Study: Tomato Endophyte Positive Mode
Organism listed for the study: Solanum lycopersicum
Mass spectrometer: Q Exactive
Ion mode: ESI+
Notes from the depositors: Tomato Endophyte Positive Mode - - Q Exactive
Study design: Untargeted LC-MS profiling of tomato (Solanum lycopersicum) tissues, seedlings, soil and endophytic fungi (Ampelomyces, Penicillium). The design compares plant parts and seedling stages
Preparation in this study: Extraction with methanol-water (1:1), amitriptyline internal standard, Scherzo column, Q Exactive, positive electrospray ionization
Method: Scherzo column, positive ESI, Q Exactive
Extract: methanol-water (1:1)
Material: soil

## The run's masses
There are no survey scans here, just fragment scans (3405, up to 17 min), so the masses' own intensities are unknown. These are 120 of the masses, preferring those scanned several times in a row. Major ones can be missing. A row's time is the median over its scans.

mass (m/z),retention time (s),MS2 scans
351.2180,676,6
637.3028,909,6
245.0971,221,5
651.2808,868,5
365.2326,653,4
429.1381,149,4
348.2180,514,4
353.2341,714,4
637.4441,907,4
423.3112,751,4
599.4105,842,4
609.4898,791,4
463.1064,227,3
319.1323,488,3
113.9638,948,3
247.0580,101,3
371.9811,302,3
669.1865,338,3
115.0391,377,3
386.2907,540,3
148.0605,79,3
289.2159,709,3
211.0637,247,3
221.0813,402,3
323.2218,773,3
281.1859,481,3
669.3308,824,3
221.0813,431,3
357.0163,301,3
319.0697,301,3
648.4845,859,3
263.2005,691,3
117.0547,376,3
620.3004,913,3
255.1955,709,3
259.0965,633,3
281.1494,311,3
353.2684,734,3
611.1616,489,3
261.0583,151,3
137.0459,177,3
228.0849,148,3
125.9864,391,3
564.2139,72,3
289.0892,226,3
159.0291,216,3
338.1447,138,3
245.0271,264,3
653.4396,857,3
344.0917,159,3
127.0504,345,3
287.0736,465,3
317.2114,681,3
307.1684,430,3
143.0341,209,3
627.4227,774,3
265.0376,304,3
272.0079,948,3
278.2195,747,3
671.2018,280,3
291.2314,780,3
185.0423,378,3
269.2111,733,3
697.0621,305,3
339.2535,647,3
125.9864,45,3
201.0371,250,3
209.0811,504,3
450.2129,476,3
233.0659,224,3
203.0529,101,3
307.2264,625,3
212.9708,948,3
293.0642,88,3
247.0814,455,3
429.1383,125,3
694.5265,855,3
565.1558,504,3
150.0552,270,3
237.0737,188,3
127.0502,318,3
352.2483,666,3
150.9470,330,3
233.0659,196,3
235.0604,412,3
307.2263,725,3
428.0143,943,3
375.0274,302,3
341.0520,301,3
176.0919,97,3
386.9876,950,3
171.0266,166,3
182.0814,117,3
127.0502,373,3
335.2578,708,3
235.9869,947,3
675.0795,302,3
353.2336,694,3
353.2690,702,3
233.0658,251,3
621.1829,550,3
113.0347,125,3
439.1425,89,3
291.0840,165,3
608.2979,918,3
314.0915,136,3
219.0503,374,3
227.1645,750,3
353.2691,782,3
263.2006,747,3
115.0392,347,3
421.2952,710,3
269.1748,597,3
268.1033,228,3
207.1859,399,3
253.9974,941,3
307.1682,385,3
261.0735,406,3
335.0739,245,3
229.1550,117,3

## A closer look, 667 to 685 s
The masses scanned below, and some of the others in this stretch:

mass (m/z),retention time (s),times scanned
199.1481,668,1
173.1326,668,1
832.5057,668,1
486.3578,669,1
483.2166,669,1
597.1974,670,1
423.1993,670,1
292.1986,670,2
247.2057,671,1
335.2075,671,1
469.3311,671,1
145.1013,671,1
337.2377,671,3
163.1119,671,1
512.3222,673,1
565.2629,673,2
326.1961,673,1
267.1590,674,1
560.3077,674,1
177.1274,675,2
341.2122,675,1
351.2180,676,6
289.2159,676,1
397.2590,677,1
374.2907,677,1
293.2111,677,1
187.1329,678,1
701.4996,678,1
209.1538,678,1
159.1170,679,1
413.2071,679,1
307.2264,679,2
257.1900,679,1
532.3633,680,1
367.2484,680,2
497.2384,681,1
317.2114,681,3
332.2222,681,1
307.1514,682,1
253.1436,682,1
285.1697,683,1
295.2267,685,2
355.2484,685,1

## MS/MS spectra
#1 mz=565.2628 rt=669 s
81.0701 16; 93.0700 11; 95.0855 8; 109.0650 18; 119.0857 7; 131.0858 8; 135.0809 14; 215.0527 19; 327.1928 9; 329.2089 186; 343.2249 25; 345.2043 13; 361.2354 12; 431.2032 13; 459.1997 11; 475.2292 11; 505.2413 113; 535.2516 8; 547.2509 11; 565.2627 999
Likely formula C27H42O11 ([M+Na]+, ion C27H42NaO11+). Estimated probability 0.96.
Annotated peaks:
  81.0701 C6H9+
  93.0700 C7H9+
  95.0855 C7H11+
  109.0650 C7H9O+
  119.0857 C9H11+
  131.0858 C10H11+
  135.0809 C9H11O+
  215.0527 C7H12NaO6+
  327.1928 C19H28NaO3+
  329.2089 C19H30NaO3+
  343.2249 C20H32NaO3+
  345.2043 C19H30NaO4+
  361.2354 C20H34NaO4+
  431.2032 C22H32NaO7+
  459.1997 C23H32NaO8+
  475.2292 C24H36NaO8+
  505.2413 C25H38NaO9+
  535.2516 C26H40NaO10+
  547.2509 C27H40NaO10+
  565.2627 C27H42NaO11+ (precursor)
Possible structures for C27H42O11 [M+Na]+ (probability):
  CCC(=O)OC1C(OC(C)=O)C2(O)C(CC(O)C2(C)C)C(C)(O)C2CCC3C(OC(C)=O)C12C(O)C3(C)O, p=0.21
  CCC(=O)OC1C2CCC3C(C)(O)C4CC(O)C(C)(C)C4(O)C(OC(C)=O)C(OC(C)=O)C13C(O)C2(C)O, p=0.14
  Gulmirecin A, CC=C(C)C1CC=C(C)C(OC2OC(CO)C(O)C2O)C(OC(=O)CC(C)C)C(=O)CC(O)C(C)C(=O)O1, p=0.06
  not listed, p=0.59

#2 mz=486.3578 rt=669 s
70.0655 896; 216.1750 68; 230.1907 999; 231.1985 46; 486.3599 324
Best ion formula, uncertain: C30H48NO4+. Estimated probability 0.60.
Annotated peaks:
  70.0655 C4H8N+
  216.1750 C15H22N+
  230.1907 C16H24N+
  486.3599 C30H48NO4+ (precursor)

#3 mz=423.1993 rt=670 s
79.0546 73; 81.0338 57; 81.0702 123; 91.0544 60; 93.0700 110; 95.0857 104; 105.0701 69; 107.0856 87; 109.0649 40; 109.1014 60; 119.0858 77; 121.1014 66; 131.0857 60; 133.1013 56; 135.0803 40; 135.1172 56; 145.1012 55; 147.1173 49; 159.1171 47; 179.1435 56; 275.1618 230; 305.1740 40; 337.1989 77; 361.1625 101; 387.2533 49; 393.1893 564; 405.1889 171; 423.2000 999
Likely formula C20H32O8 ([M+Na]+, ion C20H32NaO8+). Estimated probability 0.93.
Annotated peaks:
  79.0546 C6H7+
  81.0338 C5H5O+
  81.0702 C6H9+
  91.0544 C7H7+
  93.0700 C7H9+
  95.0857 C7H11+
  105.0701 C8H9+
  107.0856 C8H11+
  109.0649 C7H9O+
  109.1014 C8H13+
  119.0858 C9H11+
  121.1014 C9H13+
  131.0857 C10H11+
  133.1013 C10H13+
  135.0803 C9H11O+
  135.1172 C10H15+
  145.1012 C11H13+
  147.1173 C11H15+
  159.1171 C12H15+
  179.1435 C12H19O+
  275.1618 C15H24NaO3+
  337.1989 C17H30NaO5+
  361.1625 C18H26NaO6+
  393.1893 C19H30NaO7+
  405.1889 C20H30NaO7+
  423.2000 C20H32NaO8+ (precursor)

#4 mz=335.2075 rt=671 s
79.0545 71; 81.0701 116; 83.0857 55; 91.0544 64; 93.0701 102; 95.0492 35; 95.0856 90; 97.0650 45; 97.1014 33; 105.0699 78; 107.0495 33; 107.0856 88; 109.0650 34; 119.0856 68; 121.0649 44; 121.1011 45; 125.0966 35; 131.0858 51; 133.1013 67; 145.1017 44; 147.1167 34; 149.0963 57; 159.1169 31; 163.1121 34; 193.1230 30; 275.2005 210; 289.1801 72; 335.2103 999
Low-mass fragments fit 159.1169 C12H15+, 147.1167 C11H15+, 133.1013 C10H13+, 131.0858 C10H11+, 125.0966 C8H13O+, 121.1011 C9H13+, 121.0649 C8H9O+, 119.0856 C9H11+, 109.0650 C7H9O+, 107.0856 C8H11+, 107.0495 C7H7O+, 105.0699 C8H9+, 97.1014 C7H13+, 97.0650 C6H9O+, 95.0856 C7H11+, 95.0492 C6H7O+, 93.0701 C7H9+, 91.0544 C7H7+, 83.0857 C6H11+, 81.0701 C6H9+, 79.0545 C6H7+. Commonly read as 91.0544 (benzyl or tropylium), though other structures fit. Tentative formulas, best first: C17H27N4O3+, score 0.36. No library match.

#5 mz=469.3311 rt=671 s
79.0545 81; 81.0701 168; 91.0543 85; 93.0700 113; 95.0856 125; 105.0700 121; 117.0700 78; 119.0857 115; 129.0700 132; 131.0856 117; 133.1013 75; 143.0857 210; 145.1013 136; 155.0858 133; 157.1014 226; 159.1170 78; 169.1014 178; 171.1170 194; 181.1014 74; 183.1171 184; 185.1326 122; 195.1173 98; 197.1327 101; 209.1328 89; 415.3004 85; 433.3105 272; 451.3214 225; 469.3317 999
Ion formula C30H45O4+; adduct and structure open. Estimated probability 0.99.
Annotated peaks:
  79.0545 C6H7+
  81.0701 C6H9+
  91.0543 C7H7+
  93.0700 C7H9+
  95.0856 C7H11+
  105.0700 C8H9+
  117.0700 C9H9+
  119.0857 C9H11+
  129.0700 C10H9+
  131.0856 C10H11+
  133.1013 C10H13+
  143.0857 C11H11+
  145.1013 C11H13+
  155.0858 C12H11+
  157.1014 C12H13+
  159.1170 C12H15+
  169.1014 C13H13+
  171.1170 C13H15+
  181.1014 C14H13+
  183.1171 C14H15+
  185.1326 C14H17+
  195.1173 C15H15+
  197.1327 C15H17+
  209.1328 C16H17+
  415.3004 C30H39O+
  433.3105 C30H41O2+
  451.3214 C30H43O3+
  469.3317 C30H45O4+ (precursor)

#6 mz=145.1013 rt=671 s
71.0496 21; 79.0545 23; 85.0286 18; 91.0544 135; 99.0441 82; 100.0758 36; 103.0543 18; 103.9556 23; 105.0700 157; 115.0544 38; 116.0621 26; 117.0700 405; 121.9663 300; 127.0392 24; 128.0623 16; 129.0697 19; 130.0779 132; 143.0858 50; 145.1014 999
Ion formula C11H13+; adduct and structure open. Estimated probability 1.00.
Annotated peaks:
  79.0545 C6H7+
  91.0544 C7H7+
  103.0543 C8H7+
  105.0700 C8H9+
  115.0544 C9H7+
  117.0700 C9H9+
  129.0697 C10H9+
  130.0779 C10H10+•
  145.1014 C11H13+ (precursor)

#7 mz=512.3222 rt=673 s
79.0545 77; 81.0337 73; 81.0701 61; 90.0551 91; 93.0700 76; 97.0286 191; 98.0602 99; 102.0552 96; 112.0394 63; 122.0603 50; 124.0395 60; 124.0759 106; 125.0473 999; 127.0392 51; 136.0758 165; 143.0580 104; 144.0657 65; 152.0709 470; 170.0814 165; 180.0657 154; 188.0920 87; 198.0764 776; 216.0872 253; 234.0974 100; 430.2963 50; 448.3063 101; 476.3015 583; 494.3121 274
Ion formula C27H46NO8+; adduct and structure open. Estimated probability 0.96.
Annotated peaks:
  79.0545 C6H7+
  81.0337 C5H5O+
  81.0701 C6H9+
  90.0551 C3H8NO2+
  93.0700 C7H9+
  97.0286 C5H5O2+
  98.0602 C5H8NO+
  102.0552 C4H8NO2+
  112.0394 C5H6NO2+
  122.0603 C7H8NO+
  124.0395 C6H6NO2+
  124.0759 C7H10NO+
  125.0473 C6H7NO2+•
  127.0392 C6H7O3+
  136.0758 C8H10NO+
  144.0657 C6H10NO3+
  152.0709 C8H10NO2+
  170.0814 C8H12NO3+
  180.0657 C9H10NO3+
  188.0920 C8H14NO4+
  198.0764 C9H12NO4+
  216.0872 C9H14NO5+
  234.0974 C9H16NO6+
  430.2963 C26H40NO4+
  448.3063 C26H42NO5+
  476.3015 C27H42NO6+
  494.3121 C27H44NO7+

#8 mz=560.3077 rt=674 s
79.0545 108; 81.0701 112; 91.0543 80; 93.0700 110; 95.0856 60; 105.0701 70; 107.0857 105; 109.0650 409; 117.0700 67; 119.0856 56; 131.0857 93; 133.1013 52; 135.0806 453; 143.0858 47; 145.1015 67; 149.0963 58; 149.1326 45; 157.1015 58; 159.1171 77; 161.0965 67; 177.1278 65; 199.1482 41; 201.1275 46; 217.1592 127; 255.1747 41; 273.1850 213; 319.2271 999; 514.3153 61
Elutes with scan 1, and the two masses fit one molecule, C27H42O11, as [M+Na]+ there and [M+NH4]+ here. So this ion is probably C27H46NO11+.
Annotated peaks:
  79.0545 C6H7+
  81.0701 C6H9+
  91.0543 C7H7+
  93.0700 C7H9+
  95.0856 C7H11+
  105.0701 C8H9+
  107.0857 C8H11+
  109.0650 C7H9O+
  117.0700 C9H9+
  119.0856 C9H11+
  131.0857 C10H11+
  133.1013 C10H13+
  135.0806 C9H11O+
  143.0858 C11H11+
  145.1015 C11H13+
  149.0963 C10H13O+
  149.1326 C11H17+
  157.1015 C12H13+
  159.1171 C12H15+
  161.0965 C11H13O+
  177.1278 C12H17O+
  199.1482 C15H19+
  201.1275 C14H17O+
  217.1592 C15H21O+
  255.1747 C18H23O+
  273.1850 C18H25O2+
  319.2271 C20H31O3+

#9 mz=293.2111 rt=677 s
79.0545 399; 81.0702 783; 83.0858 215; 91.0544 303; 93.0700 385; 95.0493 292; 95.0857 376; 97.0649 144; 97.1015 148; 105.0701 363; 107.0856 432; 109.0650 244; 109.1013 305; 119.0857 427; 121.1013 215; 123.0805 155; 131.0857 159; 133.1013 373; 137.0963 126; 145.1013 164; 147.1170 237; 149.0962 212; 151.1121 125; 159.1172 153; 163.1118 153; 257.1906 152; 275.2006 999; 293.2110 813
Ion formula C18H29O3+; adduct and structure open. Estimated probability 1.00. Class: Fatty Acyls.
Annotated peaks:
  79.0545 C6H7+
  81.0702 C6H9+
  83.0858 C6H11+
  91.0544 C7H7+
  93.0700 C7H9+
  95.0493 C6H7O+
  95.0857 C7H11+
  97.0649 C6H9O+
  97.1015 C7H13+
  105.0701 C8H9+
  107.0856 C8H11+
  109.0650 C7H9O+
  109.1013 C8H13+
  119.0857 C9H11+
  121.1013 C9H13+
  123.0805 C8H11O+
  131.0857 C10H11+
  133.1013 C10H13+
  137.0963 C9H13O+
  145.1013 C11H13+
  147.1170 C11H15+
  149.0962 C10H13O+
  151.1121 C10H15O+
  159.1172 C12H15+
  163.1118 C11H15O+
  257.1906 C18H25O+
  275.2006 C18H27O2+
  293.2110 C18H29O3+ (precursor)

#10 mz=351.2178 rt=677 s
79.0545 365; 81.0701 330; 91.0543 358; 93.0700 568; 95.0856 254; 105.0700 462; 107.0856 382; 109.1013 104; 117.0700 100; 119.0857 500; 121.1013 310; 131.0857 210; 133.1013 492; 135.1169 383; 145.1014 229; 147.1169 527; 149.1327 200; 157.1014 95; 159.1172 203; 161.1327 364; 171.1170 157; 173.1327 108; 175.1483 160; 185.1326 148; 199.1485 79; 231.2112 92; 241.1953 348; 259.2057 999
Ion formula C20H31O5+; adduct and structure open. Estimated probability 0.99.
Annotated peaks:
  79.0545 C6H7+
  81.0701 C6H9+
  91.0543 C7H7+
  93.0700 C7H9+
  95.0856 C7H11+
  105.0700 C8H9+
  107.0856 C8H11+
  109.1013 C8H13+
  117.0700 C9H9+
  119.0857 C9H11+
  121.1013 C9H13+
  131.0857 C10H11+
  133.1013 C10H13+
  135.1169 C10H15+
  145.1014 C11H13+
  147.1169 C11H15+
  149.1327 C11H17+
  157.1014 C12H13+
  159.1172 C12H15+
  161.1327 C12H17+
  171.1170 C13H15+
  173.1327 C13H17+
  175.1483 C13H19+
  185.1326 C14H17+
  199.1485 C15H19+
  231.2112 C17H27+
  241.1953 C18H25+
  259.2057 C18H27O+

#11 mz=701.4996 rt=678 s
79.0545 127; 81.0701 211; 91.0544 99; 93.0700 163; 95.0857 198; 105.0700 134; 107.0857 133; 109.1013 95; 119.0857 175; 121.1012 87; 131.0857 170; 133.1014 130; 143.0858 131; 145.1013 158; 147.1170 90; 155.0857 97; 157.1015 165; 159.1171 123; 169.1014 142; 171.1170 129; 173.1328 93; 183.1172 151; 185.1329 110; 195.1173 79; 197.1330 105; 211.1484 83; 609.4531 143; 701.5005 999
Best ion formula, uncertain: C42H69O8+. Estimated probability 0.57.
Annotated peaks:
  79.0545 C6H7+
  81.0701 C6H9+
  91.0544 C7H7+
  93.0700 C7H9+
  95.0857 C7H11+
  105.0700 C8H9+
  107.0857 C8H11+
  109.1013 C8H13+
  119.0857 C9H11+
  121.1012 C9H13+
  131.0857 C10H11+
  133.1014 C10H13+
  143.0858 C11H11+
  145.1013 C11H13+
  147.1170 C11H15+
  155.0857 C12H11+
  157.1015 C12H13+
  159.1171 C12H15+
  169.1014 C13H13+
  171.1170 C13H15+
  173.1328 C13H17+
  183.1172 C14H15+
  185.1329 C14H17+
  195.1173 C15H15+
  197.1330 C15H17+
  211.1484 C16H19+
  609.4531 C39H61O5+
  701.5005 C42H69O8+ (precursor)

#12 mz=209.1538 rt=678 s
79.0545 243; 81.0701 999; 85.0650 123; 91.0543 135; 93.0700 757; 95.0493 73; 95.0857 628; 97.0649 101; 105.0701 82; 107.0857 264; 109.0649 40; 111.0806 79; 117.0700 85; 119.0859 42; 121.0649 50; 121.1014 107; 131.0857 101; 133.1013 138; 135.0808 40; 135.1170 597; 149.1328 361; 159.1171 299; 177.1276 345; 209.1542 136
Ion formula C13H21O2+; adduct and structure open. Estimated probability 1.00.
Annotated peaks:
  79.0545 C6H7+
  81.0701 C6H9+
  85.0650 C5H9O+
  91.0543 C7H7+
  93.0700 C7H9+
  95.0493 C6H7O+
  95.0857 C7H11+
  97.0649 C6H9O+
  105.0701 C8H9+
  107.0857 C8H11+
  109.0649 C7H9O+
  111.0806 C7H11O+
  119.0859 C9H11+
  121.0649 C8H9O+
  121.1014 C9H13+
  131.0857 C10H11+
  133.1013 C10H13+
  135.0808 C9H11O+
  135.1170 C10H15+
  149.1328 C11H17+
  159.1171 C12H15+
  177.1276 C12H17O+
  209.1542 C13H21O2+ (precursor)

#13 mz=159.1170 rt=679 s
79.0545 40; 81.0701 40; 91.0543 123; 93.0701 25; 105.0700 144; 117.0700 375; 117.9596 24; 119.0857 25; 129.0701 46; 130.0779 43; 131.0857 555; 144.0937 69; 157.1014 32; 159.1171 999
Ion formula C12H15+; adduct and structure open. Estimated probability 1.00.
Annotated peaks:
  79.0545 C6H7+
  81.0701 C6H9+
  91.0543 C7H7+
  93.0701 C7H9+
  105.0700 C8H9+
  117.0700 C9H9+
  119.0857 C9H11+
  129.0701 C10H9+
  131.0857 C10H11+
  144.0937 C11H12+•
  159.1171 C12H15+ (precursor)

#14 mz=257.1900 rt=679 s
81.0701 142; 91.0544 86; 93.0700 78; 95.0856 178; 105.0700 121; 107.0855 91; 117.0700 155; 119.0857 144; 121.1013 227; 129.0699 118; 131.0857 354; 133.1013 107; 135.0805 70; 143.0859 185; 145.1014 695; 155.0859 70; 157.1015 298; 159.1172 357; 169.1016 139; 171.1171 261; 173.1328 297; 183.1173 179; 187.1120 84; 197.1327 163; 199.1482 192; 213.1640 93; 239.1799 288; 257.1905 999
Ion formula C18H25O+; adduct and structure open. Estimated probability 1.00.
Annotated peaks:
  81.0701 C6H9+
  91.0544 C7H7+
  93.0700 C7H9+
  95.0856 C7H11+
  105.0700 C8H9+
  107.0855 C8H11+
  117.0700 C9H9+
  119.0857 C9H11+
  121.1013 C9H13+
  129.0699 C10H9+
  131.0857 C10H11+
  133.1013 C10H13+
  135.0805 C9H11O+
  143.0859 C11H11+
  145.1014 C11H13+
  155.0859 C12H11+
  157.1015 C12H13+
  159.1172 C12H15+
  169.1016 C13H13+
  171.1171 C13H15+
  173.1328 C13H17+
  183.1173 C14H15+
  187.1120 C13H15O+
  197.1327 C15H17+
  199.1482 C15H19+
  213.1640 C16H21+
  239.1799 C18H23+
  257.1905 C18H25O+ (precursor)

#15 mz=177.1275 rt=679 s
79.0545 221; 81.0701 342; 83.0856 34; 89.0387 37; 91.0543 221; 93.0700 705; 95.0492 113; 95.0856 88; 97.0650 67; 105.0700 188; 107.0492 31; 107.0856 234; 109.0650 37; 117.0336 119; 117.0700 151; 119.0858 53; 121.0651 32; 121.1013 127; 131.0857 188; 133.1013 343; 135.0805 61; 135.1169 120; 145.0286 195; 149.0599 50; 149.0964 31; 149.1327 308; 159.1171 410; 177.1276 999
Ion formula C12H17O+; adduct and structure open. Estimated probability 1.00.
Annotated peaks:
  79.0545 C6H7+
  81.0701 C6H9+
  83.0856 C6H11+
  89.0387 C7H5+
  91.0543 C7H7+
  93.0700 C7H9+
  95.0492 C6H7O+
  95.0856 C7H11+
  97.0650 C6H9O+
  105.0700 C8H9+
  107.0492 C7H7O+
  107.0856 C8H11+
  109.0650 C7H9O+
  117.0700 C9H9+
  119.0858 C9H11+
  121.0651 C8H9O+
  121.1013 C9H13+
  131.0857 C10H11+
  133.1013 C10H13+
  135.0805 C9H11O+
  135.1169 C10H15+
  149.0964 C10H13O+
  149.1327 C11H17+
  159.1171 C12H15+
  177.1276 C12H17O+ (precursor)

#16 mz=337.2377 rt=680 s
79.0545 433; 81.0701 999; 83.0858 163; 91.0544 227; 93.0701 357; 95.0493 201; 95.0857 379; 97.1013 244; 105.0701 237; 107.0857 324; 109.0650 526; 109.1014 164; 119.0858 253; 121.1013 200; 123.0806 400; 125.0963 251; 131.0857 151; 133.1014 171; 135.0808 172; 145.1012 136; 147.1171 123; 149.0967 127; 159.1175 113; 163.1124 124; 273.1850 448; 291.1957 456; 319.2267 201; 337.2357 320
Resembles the [M+H-H2O]+ spectrum of FA 18:3;O2 (m/z 293.2111); the precursor differs by +C2H4O. Ion formula C20H33O4+. Treat the relationship as a lead only.
Annotated peaks:
  79.0545 C6H7+
  81.0701 C6H9+
  83.0858 C6H11+
  91.0544 C7H7+
  93.0701 C7H9+
  95.0493 C6H7O+
  95.0857 C7H11+
  97.1013 C7H13+
  105.0701 C8H9+
  107.0857 C8H11+
  109.0650 C7H9O+
  109.1014 C8H13+
  119.0858 C9H11+
  121.1013 C9H13+
  123.0806 C8H11O+
  125.0963 C8H13O+
  131.0857 C10H11+
  133.1014 C10H13+
  135.0808 C9H11O+
  145.1012 C11H13+
  147.1171 C11H15+
  149.0967 C10H13O+
  159.1175 C12H15+
  163.1124 C11H15O+
  319.2267 C20H31O3+
  337.2357 C20H33O4+ (precursor)

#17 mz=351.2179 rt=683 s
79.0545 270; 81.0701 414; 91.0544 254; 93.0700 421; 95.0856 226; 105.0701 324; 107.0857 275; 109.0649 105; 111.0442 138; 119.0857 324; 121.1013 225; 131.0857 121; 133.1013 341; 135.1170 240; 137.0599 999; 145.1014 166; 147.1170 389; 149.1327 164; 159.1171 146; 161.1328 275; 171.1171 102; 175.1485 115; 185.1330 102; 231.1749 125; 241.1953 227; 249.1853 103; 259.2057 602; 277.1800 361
Ion formula C20H31O5+; adduct and structure open. Estimated probability 0.98.
Annotated peaks:
  79.0545 C6H7+
  81.0701 C6H9+
  91.0544 C7H7+
  93.0700 C7H9+
  95.0856 C7H11+
  105.0701 C8H9+
  107.0857 C8H11+
  109.0649 C7H9O+
  111.0442 C6H7O2+
  119.0857 C9H11+
  121.1013 C9H13+
  131.0857 C10H11+
  133.1013 C10H13+
  135.1170 C10H15+
  137.0599 C8H9O2+
  145.1014 C11H13+
  147.1170 C11H15+
  149.1327 C11H17+
  159.1171 C12H15+
  161.1328 C12H17+
  171.1171 C13H15+
  175.1485 C13H19+
  185.1330 C14H17+
  231.1749 C16H23O+
  241.1953 C18H25+
  249.1853 C16H25O2+
  259.2057 C18H27O+
  277.1800 C17H25O3+

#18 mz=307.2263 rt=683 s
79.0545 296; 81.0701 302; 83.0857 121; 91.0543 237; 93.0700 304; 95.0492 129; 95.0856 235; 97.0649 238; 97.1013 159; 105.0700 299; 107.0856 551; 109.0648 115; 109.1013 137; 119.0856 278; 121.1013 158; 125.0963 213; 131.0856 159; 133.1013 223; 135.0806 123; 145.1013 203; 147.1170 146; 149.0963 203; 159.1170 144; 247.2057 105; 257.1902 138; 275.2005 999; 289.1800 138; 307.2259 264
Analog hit: FA 18:2;O3 | [M+H-2H2O]+ | delta +14.0157 | +CH2. That gives C19H31O3+. Probably one more CH2 (methylated form or homolog); the site is not known. The formula is firmer than the structure.
Annotated peaks:
  79.0545 C6H7+
  81.0701 C6H9+
  83.0857 C6H11+
  91.0543 C7H7+
  93.0700 C7H9+
  95.0492 C6H7O+
  95.0856 C7H11+
  97.0649 C6H9O+
  97.1013 C7H13+
  105.0700 C8H9+
  107.0856 C8H11+
  109.0648 C7H9O+
  109.1013 C8H13+
  119.0856 C9H11+
  121.1013 C9H13+
  125.0963 C8H13O+
  131.0856 C10H11+
  133.1013 C10H13+
  135.0806 C9H11O+
  145.1013 C11H13+
  147.1170 C11H15+
  149.0963 C10H13O+
  159.1170 C12H15+
  247.2057 C17H27O+
  257.1902 C18H25O+
  275.2005 C18H27O2+
  307.2259 C19H31O3+ (precursor)

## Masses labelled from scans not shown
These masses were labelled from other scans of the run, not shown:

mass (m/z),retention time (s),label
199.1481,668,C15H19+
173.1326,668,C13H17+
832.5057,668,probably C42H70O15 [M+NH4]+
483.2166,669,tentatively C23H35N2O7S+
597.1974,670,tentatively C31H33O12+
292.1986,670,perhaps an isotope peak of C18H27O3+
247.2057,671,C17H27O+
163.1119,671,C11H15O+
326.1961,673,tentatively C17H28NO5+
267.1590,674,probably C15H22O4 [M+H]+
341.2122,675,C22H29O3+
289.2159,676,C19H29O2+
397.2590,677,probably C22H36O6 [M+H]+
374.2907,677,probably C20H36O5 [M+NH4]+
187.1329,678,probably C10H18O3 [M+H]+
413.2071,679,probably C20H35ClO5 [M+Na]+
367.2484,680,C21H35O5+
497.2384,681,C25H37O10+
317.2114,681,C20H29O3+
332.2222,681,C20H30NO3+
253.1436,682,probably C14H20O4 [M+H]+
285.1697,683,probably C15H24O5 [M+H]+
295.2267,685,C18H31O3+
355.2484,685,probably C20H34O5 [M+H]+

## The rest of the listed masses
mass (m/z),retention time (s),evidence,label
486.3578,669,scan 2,tentatively C30H48NO4+
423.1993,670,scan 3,probably C20H32O8 [M+Na]+
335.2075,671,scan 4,unlabelled
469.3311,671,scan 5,C30H45O4+
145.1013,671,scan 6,C11H13+
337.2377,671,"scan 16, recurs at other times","C20H33O4+ (perhaps background, or a peak's tail)"
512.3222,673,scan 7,C27H46NO8+
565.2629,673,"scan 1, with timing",probably [M+Na]+ of the molecule that gives 560.3077 (C27H42O11)
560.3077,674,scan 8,probably C27H42O11 [M+NH4]+
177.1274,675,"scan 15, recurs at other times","C12H17O+ (perhaps background, or a peak's tail)"
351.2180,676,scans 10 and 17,C20H31O5+
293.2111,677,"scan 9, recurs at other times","C18H29O3+ (perhaps background, or a peak's tail)"
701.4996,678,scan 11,tentatively C42H69O8+
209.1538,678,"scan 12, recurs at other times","C13H21O2+ (perhaps background, or a peak's tail)"
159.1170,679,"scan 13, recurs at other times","C12H15+ (perhaps background, or a peak's tail)"
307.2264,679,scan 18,C19H31O3+
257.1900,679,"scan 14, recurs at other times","C18H25O+ (perhaps background, or a peak's tail)"
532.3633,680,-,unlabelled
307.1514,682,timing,probably [M+Na]+ of the molecule that gives 285.1697 (C15H24O5)

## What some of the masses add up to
- At 674 s, 2 masses probably come from one molecule, C27H42O11: 560.3077 [M+NH4]+ and 565.2629 [M+Na]+.
- At 683 s, 2 masses probably come from one molecule, C15H24O5: 285.1697 [M+H]+ and 307.1514 [M+Na]+.